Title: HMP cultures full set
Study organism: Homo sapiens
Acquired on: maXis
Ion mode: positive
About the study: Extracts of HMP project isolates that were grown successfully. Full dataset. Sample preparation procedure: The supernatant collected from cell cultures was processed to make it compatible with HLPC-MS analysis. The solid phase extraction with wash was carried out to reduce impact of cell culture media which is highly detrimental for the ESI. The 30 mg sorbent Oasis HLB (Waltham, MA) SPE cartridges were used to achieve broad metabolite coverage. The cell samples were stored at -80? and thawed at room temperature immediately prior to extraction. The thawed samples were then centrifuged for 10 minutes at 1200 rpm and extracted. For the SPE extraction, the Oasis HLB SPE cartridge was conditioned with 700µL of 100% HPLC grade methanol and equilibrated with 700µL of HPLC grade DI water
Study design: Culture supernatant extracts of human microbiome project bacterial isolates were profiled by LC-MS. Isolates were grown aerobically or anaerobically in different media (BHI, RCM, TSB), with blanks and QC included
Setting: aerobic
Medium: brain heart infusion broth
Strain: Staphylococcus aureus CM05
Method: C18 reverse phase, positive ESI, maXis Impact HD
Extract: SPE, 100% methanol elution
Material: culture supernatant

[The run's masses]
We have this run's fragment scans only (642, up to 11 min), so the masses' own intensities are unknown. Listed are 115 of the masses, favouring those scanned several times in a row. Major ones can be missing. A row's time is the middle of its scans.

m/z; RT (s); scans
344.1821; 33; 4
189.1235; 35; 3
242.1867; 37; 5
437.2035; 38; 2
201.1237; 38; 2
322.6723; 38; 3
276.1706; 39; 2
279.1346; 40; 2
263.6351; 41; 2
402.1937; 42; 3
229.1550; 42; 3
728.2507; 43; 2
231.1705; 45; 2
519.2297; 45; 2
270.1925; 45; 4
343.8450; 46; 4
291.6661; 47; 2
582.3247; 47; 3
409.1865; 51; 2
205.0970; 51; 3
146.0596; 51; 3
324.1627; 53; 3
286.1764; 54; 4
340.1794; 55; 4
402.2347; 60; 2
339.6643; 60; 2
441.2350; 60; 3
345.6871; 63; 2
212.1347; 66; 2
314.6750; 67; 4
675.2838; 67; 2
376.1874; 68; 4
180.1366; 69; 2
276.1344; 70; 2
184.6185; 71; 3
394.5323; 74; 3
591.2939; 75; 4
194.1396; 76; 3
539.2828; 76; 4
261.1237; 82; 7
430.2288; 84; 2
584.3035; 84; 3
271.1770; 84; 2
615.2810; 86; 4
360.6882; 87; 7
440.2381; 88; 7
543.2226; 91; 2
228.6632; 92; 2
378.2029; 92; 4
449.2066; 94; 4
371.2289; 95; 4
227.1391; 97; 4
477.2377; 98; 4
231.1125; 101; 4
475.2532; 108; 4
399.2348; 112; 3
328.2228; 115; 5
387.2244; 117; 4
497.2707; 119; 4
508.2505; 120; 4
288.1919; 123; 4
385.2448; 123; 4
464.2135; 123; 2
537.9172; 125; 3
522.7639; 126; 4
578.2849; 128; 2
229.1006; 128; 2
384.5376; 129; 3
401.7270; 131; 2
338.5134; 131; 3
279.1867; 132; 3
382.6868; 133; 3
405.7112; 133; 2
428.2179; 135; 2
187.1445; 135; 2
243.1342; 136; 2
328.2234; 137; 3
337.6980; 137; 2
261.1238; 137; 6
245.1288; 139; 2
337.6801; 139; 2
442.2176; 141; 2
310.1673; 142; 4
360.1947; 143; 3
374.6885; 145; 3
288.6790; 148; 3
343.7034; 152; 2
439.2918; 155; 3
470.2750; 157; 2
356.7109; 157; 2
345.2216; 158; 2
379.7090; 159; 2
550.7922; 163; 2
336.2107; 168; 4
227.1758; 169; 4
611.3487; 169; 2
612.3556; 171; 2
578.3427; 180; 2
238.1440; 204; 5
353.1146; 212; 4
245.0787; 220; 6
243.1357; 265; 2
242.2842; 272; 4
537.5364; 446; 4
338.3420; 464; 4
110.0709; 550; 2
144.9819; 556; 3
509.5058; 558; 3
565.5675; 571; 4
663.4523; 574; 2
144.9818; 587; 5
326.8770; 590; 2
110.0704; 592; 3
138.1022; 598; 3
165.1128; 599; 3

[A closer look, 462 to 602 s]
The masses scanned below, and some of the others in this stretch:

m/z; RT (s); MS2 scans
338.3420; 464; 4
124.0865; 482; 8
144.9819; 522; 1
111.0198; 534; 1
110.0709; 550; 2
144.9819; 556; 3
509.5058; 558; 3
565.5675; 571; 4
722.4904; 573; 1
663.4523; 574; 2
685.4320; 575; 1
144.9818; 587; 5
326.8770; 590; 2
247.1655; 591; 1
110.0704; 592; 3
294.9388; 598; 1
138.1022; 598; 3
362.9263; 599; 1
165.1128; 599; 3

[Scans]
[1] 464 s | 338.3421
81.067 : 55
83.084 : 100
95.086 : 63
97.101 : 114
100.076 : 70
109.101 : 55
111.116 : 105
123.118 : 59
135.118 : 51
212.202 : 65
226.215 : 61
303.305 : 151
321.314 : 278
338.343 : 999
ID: C22H44NO+; most likely C22H43NO as [M+H]+. No structure assigned. Confidence 0.96. Likely class: Fatty Acyls.
Peak assignments:
  338.343: precursor
  321.314: C22H41O+ (loss of NH3)
  303.305: C22H39+ (loss of H2O + NH3)
  226.215: C14H28NO+
  123.118: C9H15+
  111.116: C8H15+
  109.101: C8H13+
  100.076: C5H10NO+
  97.101: C7H13+
  95.086: C7H11+

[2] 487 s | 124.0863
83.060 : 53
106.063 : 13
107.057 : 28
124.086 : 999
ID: The ion is C6H10N3+. A better scan would help confirm this. Confidence 0.98.
Peak assignments:
  124.086: precursor
  83.060: C4H7N2+ (loss of C2H3N)

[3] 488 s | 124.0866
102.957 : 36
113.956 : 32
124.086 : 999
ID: The ion is C6H10N3+. A better scan would help confirm this.

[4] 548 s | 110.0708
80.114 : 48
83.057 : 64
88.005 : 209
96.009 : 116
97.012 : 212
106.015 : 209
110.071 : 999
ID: C5H8N3+; most likely C5H7N3 as [M+H]+. No structure assigned.

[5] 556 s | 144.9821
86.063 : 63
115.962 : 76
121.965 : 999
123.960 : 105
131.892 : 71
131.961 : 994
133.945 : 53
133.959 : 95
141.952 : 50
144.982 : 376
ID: Reads as inorganic or metal-containing ion. Confidence 0.80.

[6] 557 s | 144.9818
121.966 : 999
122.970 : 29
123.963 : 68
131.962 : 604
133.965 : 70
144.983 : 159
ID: Reads as inorganic or metal-containing ion. Confidence 0.80.

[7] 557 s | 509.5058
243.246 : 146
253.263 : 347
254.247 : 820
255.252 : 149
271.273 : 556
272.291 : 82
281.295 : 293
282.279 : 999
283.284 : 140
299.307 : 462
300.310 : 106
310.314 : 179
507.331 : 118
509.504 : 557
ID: C32H65N2O2+; most likely C32H64N2O2 as [M+H]+. No structure assigned. Confidence 0.92. Likely class: Fatty Acyls.
Peak assignments:
  509.504: precursor
  299.307: C18H39N2O+
  282.279: C18H36NO+
  281.295: C18H37N2+
  271.273: C16H35N2O+
  254.247: C16H32NO+
  253.263: C16H33N2+
Chance of each structure for C32H64N2O2 [M+H]+:
  N-[2-(tetradecanoylamino)ethyl]hexadecanamide, CCCCCCCCCCCCCCCC(=O)NCCNC(=O)CCCCCCCCCCCCC 50%
  none of these 50%

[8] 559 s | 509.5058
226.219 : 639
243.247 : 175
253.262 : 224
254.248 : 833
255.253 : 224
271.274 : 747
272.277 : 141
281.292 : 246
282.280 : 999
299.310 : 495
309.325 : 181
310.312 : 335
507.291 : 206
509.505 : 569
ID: C32H65N2O2+; most likely C32H64N2O2 as [M+H]+. No structure assigned. Confidence 0.91. Likely class: Fatty Acyls.
Peak assignments:
  509.505: precursor
  310.312: C20H40NO+
  309.325: C20H41N2+
  282.280: C18H36NO+
  281.292: C18H37N2+
  271.274: C16H35N2O+
  254.248: C16H32NO+
  253.262: C16H33N2+
Chance of each structure for C32H64N2O2 [M+H]+:
  N-[2-(tetradecanoylamino)ethyl]hexadecanamide, CCCCCCCCCCCCCCCC(=O)NCCNC(=O)CCCCCCCCCCCCC 50%
  none of these 50%

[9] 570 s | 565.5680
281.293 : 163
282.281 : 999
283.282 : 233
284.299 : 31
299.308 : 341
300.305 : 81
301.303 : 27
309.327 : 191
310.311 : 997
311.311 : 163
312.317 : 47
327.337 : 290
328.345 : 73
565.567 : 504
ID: The ion is C36H73N2O2+. A better scan would help confirm this.

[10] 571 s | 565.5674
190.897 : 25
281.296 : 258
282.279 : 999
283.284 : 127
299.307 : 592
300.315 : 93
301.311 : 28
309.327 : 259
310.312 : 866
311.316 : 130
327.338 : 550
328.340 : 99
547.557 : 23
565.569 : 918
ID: [M+H]+ of C36H72N2O2; probably N-[2-(hexadecanoylamino)ethyl]octadecanamide, CCCCCCCCCCCCCCCCCC(=O)NCCNC(=O)CCCCCCCCCCCCCCC or a near isomer. Confidence 0.73. Likely class: Fatty Acyls.
Peak assignments:
  565.569: precursor
  327.338: C20H43N2O+
  310.312: C20H40NO+
  309.327: C20H41N2+
  282.279: C18H36NO+
  281.296: C18H37N2+

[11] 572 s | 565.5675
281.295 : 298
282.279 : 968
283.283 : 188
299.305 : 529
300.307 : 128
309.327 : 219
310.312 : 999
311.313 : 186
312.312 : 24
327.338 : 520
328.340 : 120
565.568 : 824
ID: [M+H]+ of C36H72N2O2; probably N-[2-(hexadecanoylamino)ethyl]octadecanamide, CCCCCCCCCCCCCCCCCC(=O)NCCNC(=O)CCCCCCCCCCCCCCC or a near isomer. Confidence 0.73. Likely class: Fatty Acyls.
Peak assignments:
  565.568: precursor
  327.338: C20H43N2O+
  310.312: C20H40NO+
  309.327: C20H41N2+
  299.305: C18H39N2O+
  282.279: C18H36NO+
  281.295: C18H37N2+

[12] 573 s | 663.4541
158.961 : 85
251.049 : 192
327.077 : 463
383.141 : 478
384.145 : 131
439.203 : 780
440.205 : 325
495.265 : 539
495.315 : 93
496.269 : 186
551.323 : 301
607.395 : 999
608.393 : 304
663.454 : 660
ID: Likely Tris(2,4-di-tert-butylphenyl)phosphate, CC(C)(C)c1ccc(OP(=O)(Oc2ccc(C(C)(C)C)cc2C(C)(C)C)Oc2ccc(C(C)(C)C)cc2C(C)(C)C)c(C(C)(C)C)c1 (C42H63O4P, [M+H]+). Confidence 0.78. Likely class: Organic phosphoric acids and derivatives.
Peak assignments:
  663.454: precursor
  608.393: C38H57O4P+•
  551.323: C34H48O4P+
  495.265: C30H40O4P+
  439.203: C26H32O4P+
  383.141: C22H24O4P+
Chance of each structure for C42H63O4P [M+H]+:
  Tris(2,4-di-tert-butylphenyl)phosphate, CC(C)(C)c1ccc(OP(=O)(Oc2ccc(C(C)(C)C)cc2C(C)(C)C)Oc2ccc(C(C)(C)C)cc2C(C)(C)C)c(C(C)(C)C)c1 78%
  none of these 22%

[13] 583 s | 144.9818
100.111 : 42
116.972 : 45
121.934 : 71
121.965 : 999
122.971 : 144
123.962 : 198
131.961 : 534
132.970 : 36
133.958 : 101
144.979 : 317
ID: Reads as inorganic or metal-containing ion. Confidence 0.80.

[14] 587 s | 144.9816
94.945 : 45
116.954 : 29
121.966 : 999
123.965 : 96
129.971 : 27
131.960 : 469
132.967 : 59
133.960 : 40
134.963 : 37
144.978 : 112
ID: Reads as inorganic or metal-containing ion. Confidence 0.80.

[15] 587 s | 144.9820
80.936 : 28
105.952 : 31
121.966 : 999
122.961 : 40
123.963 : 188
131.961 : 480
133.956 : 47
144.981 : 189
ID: Reads as inorganic or metal-containing ion. Confidence 0.80.

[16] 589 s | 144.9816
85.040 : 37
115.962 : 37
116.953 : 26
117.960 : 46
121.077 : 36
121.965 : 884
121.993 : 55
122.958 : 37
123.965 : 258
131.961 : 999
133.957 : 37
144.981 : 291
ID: Reads as inorganic or metal-containing ion. Confidence 0.80.

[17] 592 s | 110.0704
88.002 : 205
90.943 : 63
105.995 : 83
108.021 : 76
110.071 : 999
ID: The ion is C5H8N3+. A better scan would help confirm this.

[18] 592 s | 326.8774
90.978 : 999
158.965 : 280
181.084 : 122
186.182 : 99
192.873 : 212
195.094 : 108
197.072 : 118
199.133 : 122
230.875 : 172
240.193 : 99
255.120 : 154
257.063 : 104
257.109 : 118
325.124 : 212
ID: Probably not a sample metabolite as such: salt cluster ion, C2H4O4Cl2F3Na3K+. A better scan would help confirm this. Confidence 0.95.

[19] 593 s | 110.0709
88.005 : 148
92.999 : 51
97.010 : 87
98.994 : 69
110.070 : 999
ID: Tentative composition C5H8N3+.

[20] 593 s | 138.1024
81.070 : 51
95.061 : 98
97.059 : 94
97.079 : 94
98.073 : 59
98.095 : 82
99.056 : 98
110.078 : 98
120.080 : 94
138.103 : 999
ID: The ion is C7H12N3+.

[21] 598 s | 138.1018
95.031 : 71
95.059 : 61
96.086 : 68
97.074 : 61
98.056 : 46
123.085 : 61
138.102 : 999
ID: Tentative composition C7H12N3+. A better scan would help confirm this.

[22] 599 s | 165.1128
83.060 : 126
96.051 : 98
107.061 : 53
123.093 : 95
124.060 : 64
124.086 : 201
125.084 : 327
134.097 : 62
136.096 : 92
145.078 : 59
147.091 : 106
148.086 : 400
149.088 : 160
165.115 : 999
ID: Precursor loses NH3 to 148.086. Small ions: 123.093 C7H11N2+, 83.060 C4H7N2+.

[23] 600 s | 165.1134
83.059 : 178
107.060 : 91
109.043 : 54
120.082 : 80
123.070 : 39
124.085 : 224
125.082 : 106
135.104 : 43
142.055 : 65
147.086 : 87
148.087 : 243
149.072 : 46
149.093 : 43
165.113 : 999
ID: The ion is C8H13N4+. A better scan would help confirm this.

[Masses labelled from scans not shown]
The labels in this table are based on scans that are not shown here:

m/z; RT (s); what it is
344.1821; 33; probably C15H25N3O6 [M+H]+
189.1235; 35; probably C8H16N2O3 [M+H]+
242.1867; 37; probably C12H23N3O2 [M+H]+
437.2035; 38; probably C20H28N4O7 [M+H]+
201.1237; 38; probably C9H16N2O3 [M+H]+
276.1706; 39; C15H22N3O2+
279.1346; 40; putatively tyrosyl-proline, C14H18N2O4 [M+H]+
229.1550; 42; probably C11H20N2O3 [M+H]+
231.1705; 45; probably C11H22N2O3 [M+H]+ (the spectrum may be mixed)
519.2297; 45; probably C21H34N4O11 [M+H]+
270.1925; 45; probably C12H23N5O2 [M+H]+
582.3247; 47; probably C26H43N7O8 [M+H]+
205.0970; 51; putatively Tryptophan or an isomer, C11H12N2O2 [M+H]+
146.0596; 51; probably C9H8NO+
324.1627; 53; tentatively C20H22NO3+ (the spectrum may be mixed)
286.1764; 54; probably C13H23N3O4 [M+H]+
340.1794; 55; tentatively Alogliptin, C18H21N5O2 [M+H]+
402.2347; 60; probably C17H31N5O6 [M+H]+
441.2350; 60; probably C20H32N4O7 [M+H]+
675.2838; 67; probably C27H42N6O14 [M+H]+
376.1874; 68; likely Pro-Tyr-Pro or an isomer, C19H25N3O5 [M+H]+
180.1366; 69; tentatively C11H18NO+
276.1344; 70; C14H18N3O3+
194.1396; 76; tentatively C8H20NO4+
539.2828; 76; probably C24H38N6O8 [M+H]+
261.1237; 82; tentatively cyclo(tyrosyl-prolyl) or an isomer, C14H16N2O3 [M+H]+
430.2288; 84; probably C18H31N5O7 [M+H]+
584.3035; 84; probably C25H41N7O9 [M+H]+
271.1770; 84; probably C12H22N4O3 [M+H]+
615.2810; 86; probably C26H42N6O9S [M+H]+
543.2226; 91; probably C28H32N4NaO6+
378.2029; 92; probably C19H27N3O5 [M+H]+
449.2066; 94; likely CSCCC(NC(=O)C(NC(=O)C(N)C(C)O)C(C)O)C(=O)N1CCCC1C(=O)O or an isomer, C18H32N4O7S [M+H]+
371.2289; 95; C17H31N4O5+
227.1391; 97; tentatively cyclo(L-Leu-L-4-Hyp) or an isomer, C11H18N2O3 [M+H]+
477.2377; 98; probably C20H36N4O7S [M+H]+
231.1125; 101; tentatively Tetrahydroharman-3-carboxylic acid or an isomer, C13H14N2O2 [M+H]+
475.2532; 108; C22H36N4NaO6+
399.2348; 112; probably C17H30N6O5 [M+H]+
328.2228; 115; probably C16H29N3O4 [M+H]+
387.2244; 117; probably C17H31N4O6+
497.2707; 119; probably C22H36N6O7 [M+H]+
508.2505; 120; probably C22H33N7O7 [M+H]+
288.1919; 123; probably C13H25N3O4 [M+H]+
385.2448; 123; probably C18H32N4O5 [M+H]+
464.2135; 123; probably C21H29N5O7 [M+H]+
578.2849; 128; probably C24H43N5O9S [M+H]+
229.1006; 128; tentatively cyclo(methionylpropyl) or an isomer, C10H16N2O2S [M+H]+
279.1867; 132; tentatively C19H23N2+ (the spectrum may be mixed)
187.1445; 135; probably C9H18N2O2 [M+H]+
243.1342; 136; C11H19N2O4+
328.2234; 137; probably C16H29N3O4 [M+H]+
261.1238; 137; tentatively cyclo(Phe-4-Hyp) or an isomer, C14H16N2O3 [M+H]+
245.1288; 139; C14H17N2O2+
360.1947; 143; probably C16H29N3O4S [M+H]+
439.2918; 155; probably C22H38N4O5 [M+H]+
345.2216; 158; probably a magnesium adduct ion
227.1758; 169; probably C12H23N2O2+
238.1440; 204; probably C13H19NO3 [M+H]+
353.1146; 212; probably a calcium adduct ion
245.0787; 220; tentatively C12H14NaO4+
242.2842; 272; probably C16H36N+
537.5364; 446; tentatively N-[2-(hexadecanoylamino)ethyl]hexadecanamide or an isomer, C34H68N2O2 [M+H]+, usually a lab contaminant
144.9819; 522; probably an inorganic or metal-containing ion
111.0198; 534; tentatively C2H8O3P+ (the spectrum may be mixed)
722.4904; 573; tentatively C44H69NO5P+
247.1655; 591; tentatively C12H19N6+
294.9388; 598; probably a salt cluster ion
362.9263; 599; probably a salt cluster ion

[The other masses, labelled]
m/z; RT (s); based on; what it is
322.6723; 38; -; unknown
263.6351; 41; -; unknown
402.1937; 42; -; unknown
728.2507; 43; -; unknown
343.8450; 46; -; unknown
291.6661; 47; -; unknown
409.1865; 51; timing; probably [2M+H]+ of the molecule that gives 205.0970 (putatively Tryptophan or an isomer)
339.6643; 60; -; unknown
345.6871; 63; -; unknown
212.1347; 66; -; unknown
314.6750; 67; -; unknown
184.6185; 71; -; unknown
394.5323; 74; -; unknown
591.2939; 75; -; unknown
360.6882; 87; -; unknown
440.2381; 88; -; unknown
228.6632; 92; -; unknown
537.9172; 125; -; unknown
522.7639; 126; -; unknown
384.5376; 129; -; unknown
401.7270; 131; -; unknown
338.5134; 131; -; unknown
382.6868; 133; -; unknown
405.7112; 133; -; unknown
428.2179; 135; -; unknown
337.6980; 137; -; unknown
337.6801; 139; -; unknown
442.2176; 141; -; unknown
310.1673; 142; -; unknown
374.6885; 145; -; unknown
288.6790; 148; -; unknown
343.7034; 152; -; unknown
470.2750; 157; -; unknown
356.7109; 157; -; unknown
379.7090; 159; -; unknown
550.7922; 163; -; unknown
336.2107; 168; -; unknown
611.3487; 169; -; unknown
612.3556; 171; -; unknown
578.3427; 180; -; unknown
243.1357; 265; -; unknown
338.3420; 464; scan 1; probably C22H43NO [M+H]+
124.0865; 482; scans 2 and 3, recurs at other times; probably C6H10N3+ (perhaps background, or a peak's tail)
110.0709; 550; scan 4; probably C5H7N3 [M+H]+
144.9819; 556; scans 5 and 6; probably an inorganic or metal-containing ion
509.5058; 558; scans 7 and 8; probably C32H64N2O2 [M+H]+
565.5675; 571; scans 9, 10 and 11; likely N-[2-(hexadecanoylamino)ethyl]octadecanamide or an isomer, C36H72N2O2 [M+H]+, usually a lab contaminant
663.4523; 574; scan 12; likely Tris(2,4-di-tert-butylphenyl)phosphate, C42H63O4P [M+H]+, usually a lab contaminant
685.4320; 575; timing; probably [M+Na]+ of the molecule that gives 663.4523 (likely Tris(2,4-di-tert-butylphenyl)phosphate), usually a lab contaminant
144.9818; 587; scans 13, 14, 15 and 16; probably an inorganic or metal-containing ion
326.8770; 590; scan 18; probably a salt cluster ion
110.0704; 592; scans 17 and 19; probably C5H8N3+
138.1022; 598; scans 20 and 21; probably C7H12N3+
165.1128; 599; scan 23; probably C8H13N4+

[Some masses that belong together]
- At 51 s, 2 masses probably come from one molecule, putatively Tryptophan or an isomer (C11H12N2O2): 205.0970 [M+H]+ and 409.1865 [2M+H]+.
- At 574 s, 2 masses probably come from one molecule, likely Tris(2,4-di-tert-butylphenyl)phosphate (C42H63O4P), usually a lab contaminant: 663.4523 [M+H]+ and 685.4320 [M+Na]+.